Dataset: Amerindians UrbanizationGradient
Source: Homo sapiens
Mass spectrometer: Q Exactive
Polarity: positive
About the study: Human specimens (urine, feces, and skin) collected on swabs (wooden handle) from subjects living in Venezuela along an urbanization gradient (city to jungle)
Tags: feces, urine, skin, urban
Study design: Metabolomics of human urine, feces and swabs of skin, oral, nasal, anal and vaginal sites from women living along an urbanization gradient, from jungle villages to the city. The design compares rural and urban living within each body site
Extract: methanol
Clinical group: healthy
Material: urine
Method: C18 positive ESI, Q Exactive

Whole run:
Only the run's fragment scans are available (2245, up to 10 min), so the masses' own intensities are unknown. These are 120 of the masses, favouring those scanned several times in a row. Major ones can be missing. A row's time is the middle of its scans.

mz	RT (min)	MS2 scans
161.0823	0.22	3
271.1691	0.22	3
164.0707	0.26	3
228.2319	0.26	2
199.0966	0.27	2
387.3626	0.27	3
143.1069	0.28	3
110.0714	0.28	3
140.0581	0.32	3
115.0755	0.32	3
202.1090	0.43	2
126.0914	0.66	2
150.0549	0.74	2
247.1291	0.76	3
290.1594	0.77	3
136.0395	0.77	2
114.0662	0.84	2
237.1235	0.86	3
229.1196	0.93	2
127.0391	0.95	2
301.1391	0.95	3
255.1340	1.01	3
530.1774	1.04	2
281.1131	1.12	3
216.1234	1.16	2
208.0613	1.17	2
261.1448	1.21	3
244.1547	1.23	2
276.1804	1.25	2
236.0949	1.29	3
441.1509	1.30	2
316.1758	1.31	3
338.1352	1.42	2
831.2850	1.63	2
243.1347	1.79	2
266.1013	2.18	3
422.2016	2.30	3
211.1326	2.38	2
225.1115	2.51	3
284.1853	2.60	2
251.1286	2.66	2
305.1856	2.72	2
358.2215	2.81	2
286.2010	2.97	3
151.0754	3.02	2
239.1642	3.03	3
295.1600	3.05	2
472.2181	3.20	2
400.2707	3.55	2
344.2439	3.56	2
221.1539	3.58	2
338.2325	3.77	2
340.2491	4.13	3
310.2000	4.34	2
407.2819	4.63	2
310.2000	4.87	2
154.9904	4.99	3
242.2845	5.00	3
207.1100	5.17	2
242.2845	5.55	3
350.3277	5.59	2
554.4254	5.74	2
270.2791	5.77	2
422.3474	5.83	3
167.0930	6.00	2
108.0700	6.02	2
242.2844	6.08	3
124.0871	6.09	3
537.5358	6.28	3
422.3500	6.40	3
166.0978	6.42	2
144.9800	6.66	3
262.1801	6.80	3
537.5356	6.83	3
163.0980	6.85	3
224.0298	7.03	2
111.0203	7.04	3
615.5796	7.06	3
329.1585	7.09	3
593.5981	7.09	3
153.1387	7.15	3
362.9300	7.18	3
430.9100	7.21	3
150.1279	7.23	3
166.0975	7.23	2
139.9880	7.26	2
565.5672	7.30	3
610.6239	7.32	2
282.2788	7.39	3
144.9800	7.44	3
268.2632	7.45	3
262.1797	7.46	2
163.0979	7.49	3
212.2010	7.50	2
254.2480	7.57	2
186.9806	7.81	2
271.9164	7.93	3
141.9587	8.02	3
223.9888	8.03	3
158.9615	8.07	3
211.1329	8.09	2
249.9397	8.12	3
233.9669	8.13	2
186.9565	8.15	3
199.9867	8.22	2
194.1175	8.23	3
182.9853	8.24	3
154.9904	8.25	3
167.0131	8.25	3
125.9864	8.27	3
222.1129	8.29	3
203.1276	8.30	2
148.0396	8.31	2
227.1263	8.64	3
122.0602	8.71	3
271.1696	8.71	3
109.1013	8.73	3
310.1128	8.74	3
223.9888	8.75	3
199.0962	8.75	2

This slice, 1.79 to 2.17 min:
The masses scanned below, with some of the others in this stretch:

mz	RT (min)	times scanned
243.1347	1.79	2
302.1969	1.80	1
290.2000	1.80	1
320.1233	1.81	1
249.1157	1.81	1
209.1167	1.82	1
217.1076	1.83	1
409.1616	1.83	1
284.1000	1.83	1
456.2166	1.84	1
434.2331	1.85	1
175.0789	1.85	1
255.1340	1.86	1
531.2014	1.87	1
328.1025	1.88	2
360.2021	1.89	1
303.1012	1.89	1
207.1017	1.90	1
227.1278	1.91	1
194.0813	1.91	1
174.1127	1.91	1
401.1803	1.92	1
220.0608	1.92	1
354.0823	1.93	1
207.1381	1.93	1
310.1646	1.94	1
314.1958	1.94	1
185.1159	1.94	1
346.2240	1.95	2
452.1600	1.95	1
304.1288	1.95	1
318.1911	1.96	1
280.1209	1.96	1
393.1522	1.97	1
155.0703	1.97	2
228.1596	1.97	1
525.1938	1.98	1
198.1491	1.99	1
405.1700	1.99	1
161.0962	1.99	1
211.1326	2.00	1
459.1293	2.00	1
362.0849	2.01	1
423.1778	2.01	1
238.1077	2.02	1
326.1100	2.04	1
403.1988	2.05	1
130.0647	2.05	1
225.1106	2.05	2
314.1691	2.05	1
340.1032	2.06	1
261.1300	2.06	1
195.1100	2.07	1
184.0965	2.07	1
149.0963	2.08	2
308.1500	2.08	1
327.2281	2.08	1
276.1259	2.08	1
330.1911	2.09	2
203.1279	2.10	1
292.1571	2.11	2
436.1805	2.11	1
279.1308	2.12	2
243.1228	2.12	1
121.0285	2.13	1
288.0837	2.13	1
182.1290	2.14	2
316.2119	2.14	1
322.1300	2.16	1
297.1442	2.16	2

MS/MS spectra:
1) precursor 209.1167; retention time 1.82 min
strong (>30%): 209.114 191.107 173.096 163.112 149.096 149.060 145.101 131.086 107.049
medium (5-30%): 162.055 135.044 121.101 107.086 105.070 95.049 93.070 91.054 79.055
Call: Neutral losses: H2O to 191.107, CH2O2 to 163.112, C2H4O2 to 149.096, CH2O2 + H2O to 145.101. Small ions: 149.096 C10H13O+, 145.101 C11H13+, 131.086 C10H11+, 121.101 C9H13+, 107.086 C8H11+, 105.070 C8H9+, 95.049 C6H7O+, 93.070 C7H9+, 91.054 C7H7+, 79.055 C6H7+. Possible markers: 91.054 (benzyl or tropylium). No formula scored well. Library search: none.

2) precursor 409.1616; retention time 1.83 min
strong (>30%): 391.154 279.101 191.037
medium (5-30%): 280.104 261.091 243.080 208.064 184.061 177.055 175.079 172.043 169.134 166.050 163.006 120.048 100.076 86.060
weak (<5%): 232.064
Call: C16H29N2O8S+; most likely C16H28N2O8S as [M+H]+. No structure assigned. This scan alone may not settle the call. Estimated probability 0.78.
Assigned peaks: m/z 86.060 C4H8NO+; m/z 100.076 C5H10NO+; m/z 120.048 C4H10NOS+; m/z 163.006 C5H7O4S+; m/z 166.050 C8H8NO3+; m/z 169.134 C9H17N2O+; m/z 172.043 C7H10NO2S+; m/z 175.079 C8H15O2S+; m/z 177.055 C10H9O3+; m/z 184.061 C8H10NO4+; m/z 191.037 C7H11O4S+; m/z 208.064 C7H14NO4S+; m/z 232.064 C9H14NO4S+; m/z 243.080 C10H15N2O3S+; m/z 261.091 C10H17N2O4S+; m/z 279.101 C10H19N2O5S+; m/z 391.154 C16H27N2O7S+

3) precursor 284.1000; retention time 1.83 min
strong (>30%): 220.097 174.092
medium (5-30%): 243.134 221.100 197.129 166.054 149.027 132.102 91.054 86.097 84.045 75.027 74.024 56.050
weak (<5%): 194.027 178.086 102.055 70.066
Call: Small ions: 91.054 C7H7+, 86.097 C5H12N+, 84.045 C4H6NO+, 74.024 C2H4NO2+, 56.050 C3H6N+. Possible markers: 91.054 (benzyl or tropylium). No formula scored well. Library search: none.

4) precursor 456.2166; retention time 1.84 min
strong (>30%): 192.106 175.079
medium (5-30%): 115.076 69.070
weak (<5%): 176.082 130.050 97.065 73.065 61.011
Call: Small ions: 69.070 C5H9+. Formula candidates: C21H34N3O6S+ 0.41. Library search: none.

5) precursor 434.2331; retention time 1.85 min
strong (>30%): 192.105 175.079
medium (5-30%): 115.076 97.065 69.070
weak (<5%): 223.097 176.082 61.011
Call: Small ions: 69.070 C5H9+. Formula candidates: C19H36N3O6S+ 0.12. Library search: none.

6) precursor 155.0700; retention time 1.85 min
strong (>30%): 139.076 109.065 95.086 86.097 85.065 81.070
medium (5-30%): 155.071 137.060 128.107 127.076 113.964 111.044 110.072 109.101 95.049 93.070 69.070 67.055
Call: Neutral losses: H2O to 137.060, CH2O2 to 109.065, C2H4O2 to 95.049, C2H2O3 to 81.070. Small ions: 95.086 C7H11+, 93.070 C7H9+, 85.065 C5H9O+, 81.070 C6H9+, 69.070 C5H9+, 67.055 C5H7+. No formula scored well. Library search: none.

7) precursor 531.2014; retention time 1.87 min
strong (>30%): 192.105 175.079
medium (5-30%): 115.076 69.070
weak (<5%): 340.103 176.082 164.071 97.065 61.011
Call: Small ions: 69.070 C5H9+. Formula candidates: C23H35N2O10S+ 0.09. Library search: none.

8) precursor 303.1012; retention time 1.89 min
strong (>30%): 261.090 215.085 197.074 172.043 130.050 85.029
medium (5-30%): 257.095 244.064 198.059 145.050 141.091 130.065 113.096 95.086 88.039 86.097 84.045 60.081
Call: C12H19N2O5S+; most likely C12H18N2O5S as [M+H]+. No structure assigned. Estimated probability 0.87. Class: Carboxylic acids and derivatives.
Assigned peaks: m/z 60.081 C3H10N+; m/z 84.045 C4H6NO+; m/z 85.029 C4H5O2+; m/z 86.097 C5H12N+; m/z 88.039 C3H6NO2+; m/z 95.086 C7H11+; m/z 113.096 C7H13O+; m/z 130.050 C5H8NO3+; m/z 130.065 C9H8N+; m/z 141.091 C8H13O2+; m/z 145.050 C6H9O4+; m/z 172.043 C7H10NO2S+; m/z 197.074 C9H13N2OS+; m/z 198.059 C9H12NO2S+; m/z 215.085 C9H15N2O2S+; m/z 244.064 C10H14NO4S+; m/z 257.095 C11H17N2O3S+; m/z 261.090 C10H17N2O4S+

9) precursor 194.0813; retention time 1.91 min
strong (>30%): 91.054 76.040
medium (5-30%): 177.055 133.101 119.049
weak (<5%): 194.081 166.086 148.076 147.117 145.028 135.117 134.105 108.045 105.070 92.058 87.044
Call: Likely Phenylacetylglycine, O=C(O)CNC(=O)Cc1ccccc1 (C10H11NO3, [M+H]+). Estimated probability 0.88. Class: Carboxylic acids and derivatives.
Ranked candidates for C10H11NO3 [M+H]+: Phenylacetylglycine, O=C(O)CNC(=O)Cc1ccccc1: 88%; something else: 12%
Assigned peaks: m/z 76.040 C2H6NO2+; m/z 91.054 C7H7+ benzyl/tropylium; m/z 119.049 C8H7O+; m/z 166.086 C9H12NO2+; m/z 177.055 C10H9O3+; m/z 194.081 C10H12NO3+ (precursor)

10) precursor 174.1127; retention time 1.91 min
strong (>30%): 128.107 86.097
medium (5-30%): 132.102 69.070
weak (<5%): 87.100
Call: Tentatively N-acetyl-l-leucine, CC(=O)NC(CC(C)C)C(=O)O or a related isomer (C8H15NO3, [M+H]+). Estimated probability 0.63.
Assigned peaks: m/z 69.070 C5H9+; m/z 86.097 C5H12N+; m/z 128.107 C7H14NO+; m/z 132.102 C6H14NO2+

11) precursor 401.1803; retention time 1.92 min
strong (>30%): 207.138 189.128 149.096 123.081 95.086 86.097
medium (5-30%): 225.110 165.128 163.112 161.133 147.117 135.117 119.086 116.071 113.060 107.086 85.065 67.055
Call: Small ions: 161.133 C12H17+, 147.117 C11H15+, 135.117 C10H15+, 119.086 C9H11+, 116.071 C5H10NO2+, 107.086 C8H11+, 95.086 C7H11+, 86.097 C5H12N+, 85.065 C5H9O+, 67.055 C5H7+. Possible markers: 86.097 (leucine or isoleucine immonium). No formula scored well. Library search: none.

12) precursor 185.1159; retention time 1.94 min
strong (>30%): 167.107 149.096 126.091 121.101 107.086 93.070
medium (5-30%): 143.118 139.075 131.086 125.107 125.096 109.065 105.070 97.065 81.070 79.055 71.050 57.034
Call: Ion formula C10H17O3+; adduct and structure open. Estimated probability 0.91.
Assigned peaks: m/z 57.034 C3H5O+; m/z 71.050 C4H7O+; m/z 79.055 C6H7+; m/z 81.070 C6H9+; m/z 93.070 C7H9+; m/z 97.065 C6H9O+; m/z 105.070 C8H9+; m/z 107.086 C8H11+; m/z 109.065 C7H9O+; m/z 121.101 C9H13+; m/z 125.096 C8H13O+; m/z 131.086 C10H11+; m/z 139.075 C8H11O2+; m/z 149.096 C10H13O+; m/z 167.107 C10H15O2+

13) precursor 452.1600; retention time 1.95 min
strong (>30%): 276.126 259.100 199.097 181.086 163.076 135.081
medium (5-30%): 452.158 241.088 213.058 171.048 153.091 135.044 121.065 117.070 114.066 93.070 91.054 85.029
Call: Best ion formula, uncertain: C18H30NO10S+. Estimated probability 0.63.
Assigned peaks: m/z 85.029 C4H5O2+; m/z 91.054 C7H7+; m/z 93.070 C7H9+; m/z 117.070 C9H9+; m/z 121.065 C8H9O+; m/z 135.044 C8H7O2+; m/z 135.081 C9H11O+; m/z 153.091 C9H13O2+; m/z 163.076 C10H11O2+; m/z 171.048 C8H11O2S+; m/z 181.086 C10H13O3+; m/z 199.097 C10H15O4+; m/z 213.058 C10H13O3S+; m/z 259.100 C12H19O4S+; m/z 276.126 C12H22NO4S+; m/z 452.158 C18H30NO10S+ (precursor)

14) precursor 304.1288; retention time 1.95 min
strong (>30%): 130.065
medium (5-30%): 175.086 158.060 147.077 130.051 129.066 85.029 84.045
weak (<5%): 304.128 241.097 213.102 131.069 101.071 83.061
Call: Likely indol-3-ylacetylglutamine, NC(=O)CCC(NC(=O)Cc1c[nH]c2ccccc12)C(=O)O (C15H17N3O4, [M+H]+). Estimated probability 0.72. Class: Carboxylic acids and derivatives.
Ranked candidates for C15H17N3O4 [M+H]+: indol-3-ylacetylglutamine, NC(=O)CCC(NC(=O)Cc1c[nH]c2ccccc12)C(=O)O: 72%; something else: 28%
Assigned peaks: m/z 84.045 C4H6NO+; m/z 85.029 C4H5O2+; m/z 129.066 C5H9N2O2+; m/z 130.051 C5H8NO3+; m/z 130.065 C9H8N+ indolylmethyl (quinolinium); m/z 147.077 C5H11N2O3+; m/z 158.060 C10H8NO+; m/z 175.086 C10H11N2O+; m/z 241.097 C14H13N2O2+; m/z 304.128 C15H18N3O4+ (precursor)

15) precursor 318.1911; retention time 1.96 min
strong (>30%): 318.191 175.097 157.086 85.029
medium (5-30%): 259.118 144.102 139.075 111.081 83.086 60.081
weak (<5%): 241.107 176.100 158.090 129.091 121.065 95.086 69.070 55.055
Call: Tentatively the lipid CAR 8:1;O2 (C15H27NO6, [M+H]+). Estimated probability 0.53.
Assigned peaks: m/z 60.081 C3H10N+; m/z 83.086 C6H11+; m/z 85.029 C4H5O2+; m/z 111.081 C7H11O+; m/z 129.091 C7H13O2+; m/z 139.075 C8H11O2+; m/z 144.102 C7H14NO2+; m/z 157.086 C8H13O3+; m/z 175.097 C8H15O4+; m/z 241.107 C12H17O5+; m/z 259.118 C12H19O6+; m/z 318.191 C15H28NO6+ (precursor)

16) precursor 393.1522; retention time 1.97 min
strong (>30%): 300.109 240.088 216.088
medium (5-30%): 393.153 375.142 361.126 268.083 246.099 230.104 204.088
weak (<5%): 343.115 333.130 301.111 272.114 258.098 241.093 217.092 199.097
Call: [M+H]+ of C16H20N6O6; best candidate, uncertain: COC(=O)NC(C(=O)OC)C(O)Cc1c(C)nc2n(C)c3nc[nH]c3c(=O)n12. Estimated probability 0.67. Class: Carboxylic acids and derivatives.
Ranked candidates for C16H20N6O6 [M+H]+: COC(=O)NC(C(=O)OC)C(O)Cc1c(C)nc2n(C)c3nc[nH]c3c(=O)n12: 67%; COC(=O)NC(CC(O)c1c(C)nc2n(C)c3nc[nH]c3c(=O)n12)C(=O)OC (in silico): 3%; something else: 30%
Assigned peaks: m/z 199.097 C10H15O4+; m/z 204.088 C9H10N5O+; m/z 216.088 C10H10N5O+; m/z 300.109 C14H14N5O3+; m/z 361.126 C15H17N6O5+; m/z 375.142 C16H19N6O5+; m/z 393.153 C16H21N6O6+ (precursor)

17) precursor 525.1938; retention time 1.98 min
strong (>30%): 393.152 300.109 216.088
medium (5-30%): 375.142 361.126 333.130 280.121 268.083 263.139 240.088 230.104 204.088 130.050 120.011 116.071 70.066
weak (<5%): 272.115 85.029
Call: [M+H]+ of C21H28N6O10; best candidate, uncertain: COC(=O)NC(C(=O)OC)C(O)Cc1c(C)nc2n(C)c3c(ncn3C3OC(CO)C(O)C3O)c(=O)n12. Estimated probability 0.58. Class: Purine nucleosides.
Ranked candidates for C21H28N6O10 [M+H]+: COC(=O)NC(C(=O)OC)C(O)Cc1c(C)nc2n(C)c3c(ncn3C3OC(CO)C(O)C3O)c(=O)n12: 58%; something else: 42%
Assigned peaks: m/z 70.066 C4H8N+; m/z 85.029 C4H5O2+; m/z 116.071 C5H10NO2+; m/z 130.050 C5H8NO3+; m/z 204.088 C9H10N5O+; m/z 216.088 C10H10N5O+; m/z 263.139 C14H19N2O3+; m/z 393.152 C16H21N6O6+

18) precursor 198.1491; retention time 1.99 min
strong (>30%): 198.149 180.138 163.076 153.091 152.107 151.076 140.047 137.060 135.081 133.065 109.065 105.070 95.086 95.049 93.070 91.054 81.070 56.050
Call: Ion formula C11H20NO2+; adduct and structure open. Estimated probability 0.98.
Assigned peaks: m/z 56.050 C3H6N+; m/z 81.070 C6H9+; m/z 91.054 C7H7+; m/z 93.070 C7H9+; m/z 95.049 C6H7O+; m/z 95.086 C7H11+; m/z 105.070 C8H9+; m/z 109.065 C7H9O+; m/z 135.081 C9H11O+; m/z 152.107 C9H14NO+; m/z 153.091 C9H13O2+; m/z 180.138 C11H18NO+; m/z 198.149 C11H20NO2+ (precursor)

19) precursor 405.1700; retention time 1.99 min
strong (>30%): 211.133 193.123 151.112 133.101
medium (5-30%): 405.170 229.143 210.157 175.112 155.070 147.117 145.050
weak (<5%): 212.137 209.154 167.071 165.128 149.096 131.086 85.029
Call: Formula candidates: C25H25O5+ 0.83. Under C25H25O5+: peaks explained: 193.123 C12H17O2+, 175.112 C12H15O+, 165.128 C11H17O+, 155.070 C8H11O3+, 151.112 C10H15O+, 149.096 C10H13O+, 147.117 C11H15+, 145.050 C6H9O4+, 133.101 C10H13+, 131.086 C10H11+, 85.029 C4H5O2+. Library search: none.

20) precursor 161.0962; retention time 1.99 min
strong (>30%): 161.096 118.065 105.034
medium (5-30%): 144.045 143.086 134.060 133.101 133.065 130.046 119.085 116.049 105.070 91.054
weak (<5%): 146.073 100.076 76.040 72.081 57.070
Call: Ion formula C11H13O+; adduct and structure open.

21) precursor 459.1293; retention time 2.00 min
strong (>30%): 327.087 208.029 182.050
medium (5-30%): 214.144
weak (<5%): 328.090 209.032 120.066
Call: Likely CSc1nc(NC(=O)NC(C(=O)O)C(C)O)c2ncn(C3OC(CO)C(O)C3O)c2n1 (C16H22N6O8S, [M+H]+). Estimated probability 0.74. Class: Purine nucleosides.
Ranked candidates for C16H22N6O8S [M+H]+: CSc1nc(NC(=O)NC(C(=O)O)C(C)O)c2ncn(C3OC(CO)C(O)C3O)c2n1: 74%; something else: 26%
Assigned peaks: m/z 182.050 C6H8N5S+; m/z 208.029 C7H6N5OS+; m/z 214.144 C11H20NO3+; m/z 327.087 C11H15N6O4S+

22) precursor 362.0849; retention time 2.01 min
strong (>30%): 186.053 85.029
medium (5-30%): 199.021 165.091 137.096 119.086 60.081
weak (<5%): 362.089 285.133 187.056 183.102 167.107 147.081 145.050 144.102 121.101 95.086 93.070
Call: C15H17NNaO8+; most likely C15H17NO8 as [M+Na]+. No structure assigned. Estimated probability 0.81. Class: Organooxygen compounds.
Assigned peaks: m/z 60.081 C3H10N+; m/z 85.029 C4H5O2+; m/z 119.086 C9H11+; m/z 137.096 C9H13O+; m/z 145.050 C6H9O4+; m/z 165.091 C10H13O2+; m/z 186.053 C9H9NNaO2+; m/z 199.021 C6H8NaO6+; m/z 362.089 C15H17NNaO8+ (precursor)

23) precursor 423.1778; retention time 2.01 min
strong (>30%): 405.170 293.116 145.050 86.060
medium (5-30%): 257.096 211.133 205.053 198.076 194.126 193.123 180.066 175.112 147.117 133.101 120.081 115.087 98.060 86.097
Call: [M+H]+ of C17H30N2O8S; best candidate, uncertain: CC(C)(CO)C(O)C(=O)NCCC(=O)NCCSC(=O)CC(O)CCC(=O)O. Estimated probability 0.65.
Ranked candidates for C17H30N2O8S [M+H]+: CC(C)(CO)C(O)C(=O)NCCC(=O)NCCSC(=O)CC(O)CCC(=O)O: 65%; something else: 35%
Assigned peaks: m/z 86.060 C4H8NO+; m/z 86.097 C5H12N+; m/z 98.060 C5H8NO+; m/z 115.087 C5H11N2O+; m/z 120.081 C8H10N+; m/z 133.101 C10H13+; m/z 145.050 C6H9O4+; m/z 147.117 C11H15+; m/z 175.112 C12H15O+; m/z 180.066 C9H10NO3+; m/z 193.123 C12H17O2+; m/z 198.076 C9H12NO4+; m/z 205.053 C8H13O4S+; m/z 211.133 C12H19O3+; m/z 257.096 C11H17N2O3S+; m/z 293.116 C11H21N2O5S+; m/z 405.170 C17H29N2O7S+

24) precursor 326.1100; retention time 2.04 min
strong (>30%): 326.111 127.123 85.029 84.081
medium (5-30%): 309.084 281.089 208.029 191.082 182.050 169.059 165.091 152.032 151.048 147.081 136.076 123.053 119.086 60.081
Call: Tentatively indol-3-ylacetylglutamine, NC(=O)CCC(NC(=O)Cc1c[nH]c2ccccc12)C(=O)O or a related isomer (C15H17N3O4, [M+Na]+). Estimated probability 0.51.
Ranked candidates for C15H17N3O4 [M+Na]+: indol-3-ylacetylglutamine, NC(=O)CCC(NC(=O)Cc1c[nH]c2ccccc12)C(=O)O: 41%; something else: 59%
Assigned peaks: m/z 60.081 C3H10N+; m/z 84.081 C5H10N+; m/z 85.029 C4H5O2+; m/z 119.086 C9H11+; m/z 123.053 C4H8N2NaO+; m/z 136.076 C8H10NO+; m/z 147.081 C10H11O+; m/z 151.048 C5H8N2NaO2+; m/z 152.032 C5H7NNaO3+; m/z 165.091 C10H13O2+; m/z 169.059 C5H10N2NaO3+; m/z 191.082 C10H11N2O2+; m/z 281.089 C14H14N2NaO3+; m/z 309.084 C15H14N2NaO4+; m/z 326.111 C15H17N3NaO4+ (precursor)

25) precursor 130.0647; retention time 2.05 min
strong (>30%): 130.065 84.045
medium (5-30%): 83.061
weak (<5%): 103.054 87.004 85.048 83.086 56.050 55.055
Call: Best ion formula, uncertain: C9H8N+. Possibly formed in the source. Some main peaks are unassigned, so the spectrum may be mixed.

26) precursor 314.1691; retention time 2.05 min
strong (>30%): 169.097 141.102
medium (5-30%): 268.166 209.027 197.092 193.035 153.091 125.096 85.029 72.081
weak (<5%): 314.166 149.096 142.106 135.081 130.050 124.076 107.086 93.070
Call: C14H24N3O5+; most likely C14H23N3O5 as [M+H]+. No structure assigned. Estimated probability 0.73. Class: Carboxylic acids and derivatives.
Assigned peaks: m/z 72.081 C4H10N+; m/z 85.029 C4H5O2+; m/z 107.086 C8H11+; m/z 125.096 C8H13O+; m/z 130.050 C5H8NO3+; m/z 141.102 C7H13N2O+; m/z 153.091 C9H13O2+; m/z 169.097 C8H13N2O2+; m/z 197.092 C9H13N2O3+; m/z 268.166 C13H22N3O3+

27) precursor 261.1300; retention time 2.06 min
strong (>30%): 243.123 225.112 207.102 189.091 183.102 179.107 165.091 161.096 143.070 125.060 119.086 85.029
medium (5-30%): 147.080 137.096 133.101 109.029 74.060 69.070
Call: Best ion formula, uncertain: C10H22NaO6+. This ion alone may not settle the call. Estimated probability 0.77.
Assigned peaks: m/z 69.070 C5H9+; m/z 85.029 C4H5O2+; m/z 109.029 C6H5O2+; m/z 119.086 C9H11+; m/z 125.060 C7H9O2+; m/z 133.101 C10H13+; m/z 137.096 C9H13O+; m/z 143.070 C7H11O3+; m/z 165.091 C10H13O2+; m/z 183.102 C10H15O3+

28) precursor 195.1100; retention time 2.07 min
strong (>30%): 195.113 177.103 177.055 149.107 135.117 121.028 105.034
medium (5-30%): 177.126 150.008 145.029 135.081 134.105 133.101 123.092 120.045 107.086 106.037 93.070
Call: C10H15N2O2+; most likely C10H14N2O2 as [M+H]+. No structure assigned. Estimated probability 0.85.
Assigned peaks: m/z 93.070 C7H9+; m/z 105.034 C7H5O+; m/z 107.086 C8H11+; m/z 120.045 C7H6NO+; m/z 121.028 C7H5O2+; m/z 123.092 C7H11N2+; m/z 135.081 C9H11O+; m/z 149.107 C9H13N2+; m/z 177.103 C10H13N2O+; m/z 195.113 C10H15N2O2+ (precursor)

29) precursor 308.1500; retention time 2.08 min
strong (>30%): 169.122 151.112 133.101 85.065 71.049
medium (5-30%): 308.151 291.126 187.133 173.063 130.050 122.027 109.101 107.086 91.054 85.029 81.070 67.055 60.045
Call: Best ion formula, uncertain: C16H22NO5+. This scan alone may not settle the call. Estimated probability 0.74.
Assigned peaks: m/z 60.045 C2H6NO+; m/z 67.055 C5H7+; m/z 71.049 C4H7O+; m/z 81.070 C6H9+; m/z 85.029 C4H5O2+; m/z 85.065 C5H9O+; m/z 91.054 C7H7+; m/z 107.086 C8H11+; m/z 109.101 C8H13+; m/z 130.050 C5H8NO3+; m/z 133.101 C10H13+; m/z 151.112 C10H15O+; m/z 169.122 C10H17O2+; m/z 187.133 C10H19O3+; m/z 308.151 C16H22NO5+ (precursor)

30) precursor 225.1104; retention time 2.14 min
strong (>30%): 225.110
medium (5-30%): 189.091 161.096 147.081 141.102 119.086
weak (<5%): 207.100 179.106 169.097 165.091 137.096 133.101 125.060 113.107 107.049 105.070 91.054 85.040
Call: Neutral losses: H2O to 207.100. Small ions: 133.101 C10H13+, 119.086 C9H11+, 113.107 C6H13N2+, 105.070 C8H9+, 91.054 C7H7+. No formula scored well. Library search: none.

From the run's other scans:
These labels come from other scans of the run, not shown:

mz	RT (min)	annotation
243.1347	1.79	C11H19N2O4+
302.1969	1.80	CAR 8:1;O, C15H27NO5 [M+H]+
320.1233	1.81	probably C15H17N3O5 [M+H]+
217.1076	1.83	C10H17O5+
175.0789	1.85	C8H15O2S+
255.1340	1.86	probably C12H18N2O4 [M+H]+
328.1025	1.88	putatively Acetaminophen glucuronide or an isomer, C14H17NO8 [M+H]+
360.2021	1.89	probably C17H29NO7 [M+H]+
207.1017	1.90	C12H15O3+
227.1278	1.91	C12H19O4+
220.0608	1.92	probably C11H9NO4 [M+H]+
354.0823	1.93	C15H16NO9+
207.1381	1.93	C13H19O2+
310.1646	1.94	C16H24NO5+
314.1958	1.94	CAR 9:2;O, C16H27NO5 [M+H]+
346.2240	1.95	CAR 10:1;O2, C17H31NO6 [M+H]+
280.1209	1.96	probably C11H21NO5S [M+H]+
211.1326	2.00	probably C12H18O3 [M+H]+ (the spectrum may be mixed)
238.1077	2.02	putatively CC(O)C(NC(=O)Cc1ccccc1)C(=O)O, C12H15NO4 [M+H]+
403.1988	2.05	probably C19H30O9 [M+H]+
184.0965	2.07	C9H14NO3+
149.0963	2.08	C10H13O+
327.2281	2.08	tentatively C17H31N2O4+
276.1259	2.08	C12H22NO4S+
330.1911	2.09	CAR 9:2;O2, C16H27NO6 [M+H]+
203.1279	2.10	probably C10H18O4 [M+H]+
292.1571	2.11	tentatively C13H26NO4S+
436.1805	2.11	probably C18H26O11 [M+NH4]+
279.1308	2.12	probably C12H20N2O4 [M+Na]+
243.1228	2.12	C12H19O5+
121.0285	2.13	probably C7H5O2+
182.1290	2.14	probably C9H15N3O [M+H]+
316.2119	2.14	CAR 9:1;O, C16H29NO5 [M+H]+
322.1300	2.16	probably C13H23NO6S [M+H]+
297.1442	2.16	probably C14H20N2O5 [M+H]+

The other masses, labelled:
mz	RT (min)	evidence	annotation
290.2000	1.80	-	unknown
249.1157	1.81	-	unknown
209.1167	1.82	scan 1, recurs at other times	unknown (perhaps background, or a peak's tail)
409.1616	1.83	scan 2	probably C16H28N2O8S [M+H]+
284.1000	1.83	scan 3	unknown
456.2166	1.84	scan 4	unknown
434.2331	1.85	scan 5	unknown
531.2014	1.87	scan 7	unknown
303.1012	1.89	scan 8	probably C12H18N2O5S [M+H]+
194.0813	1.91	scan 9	likely Phenylacetylglycine, C10H11NO3 [M+H]+
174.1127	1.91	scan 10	tentatively N-acetyl-l-leucine or an isomer, C8H15NO3 [M+H]+
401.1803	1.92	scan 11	unknown
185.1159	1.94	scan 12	C10H17O3+
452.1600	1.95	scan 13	tentatively C18H30NO10S+
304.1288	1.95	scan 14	likely indol-3-ylacetylglutamine, C15H17N3O4 [M+H]+
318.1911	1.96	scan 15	tentatively CAR 8:1;O2, C15H27NO6 [M+H]+
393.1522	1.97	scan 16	tentatively COC(=O)NC(C(=O)OC)C(O)Cc1c(C)nc2n(C)c3nc[nH]c3c(=O)n12, C16H20N6O6 [M+H]+
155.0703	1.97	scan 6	unknown
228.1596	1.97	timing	probably [M+NH4]+ of the molecule that gives 211.1326 (C12H18O3)
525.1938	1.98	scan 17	tentatively COC(=O)NC(C(=O)OC)C(O)Cc1c(C)nc2n(C)c3c(ncn3C3OC(CO)C(O)C3O)c(=O)n12, C21H28N6O10 [M+H]+
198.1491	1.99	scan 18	C11H20NO2+
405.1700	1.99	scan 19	unknown
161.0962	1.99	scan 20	probably C11H13O+
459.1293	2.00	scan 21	likely CSc1nc(NC(=O)NC(C(=O)O)C(C)O)c2ncn(C3OC(CO)C(O)C3O)c2n1, C16H22N6O8S [M+H]+
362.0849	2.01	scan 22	probably C15H17NO8 [M+Na]+
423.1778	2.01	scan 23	tentatively CC(C)(CO)C(O)C(=O)NCCC(=O)NCCSC(=O)CC(O)CCC(=O)O, C17H30N2O8S [M+H]+
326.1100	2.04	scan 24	tentatively indol-3-ylacetylglutamine or an isomer, C15H17N3O4 [M+Na]+
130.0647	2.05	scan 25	tentatively C9H8N+ (the spectrum may be mixed)
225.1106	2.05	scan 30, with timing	probably [M+Na]+ of the molecule that gives 203.1279 (C10H18O4)
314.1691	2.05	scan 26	probably C14H23N3O5 [M+H]+
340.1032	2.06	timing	probably [M+H]+ of the molecule that gives 362.0849 (C15H17NO8)
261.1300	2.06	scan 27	tentatively C10H22NaO6+
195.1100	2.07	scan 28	probably C10H14N2O2 [M+H]+
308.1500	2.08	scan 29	tentatively C16H22NO5+
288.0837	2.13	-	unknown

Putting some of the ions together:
- At 2.00 min, 2 masses probably come from one molecule, C12H18O3: 211.1326 [M+H]+ and 228.1596 [M+NH4]+.
- At 2.01 min, 2 masses probably come from one molecule, C15H17NO8: 362.0849 [M+Na]+ and 340.1032 [M+H]+.
- At 2.10 min, 2 masses probably come from one molecule, C10H18O4: 203.1279 [M+H]+ and 225.1106 [M+Na]+.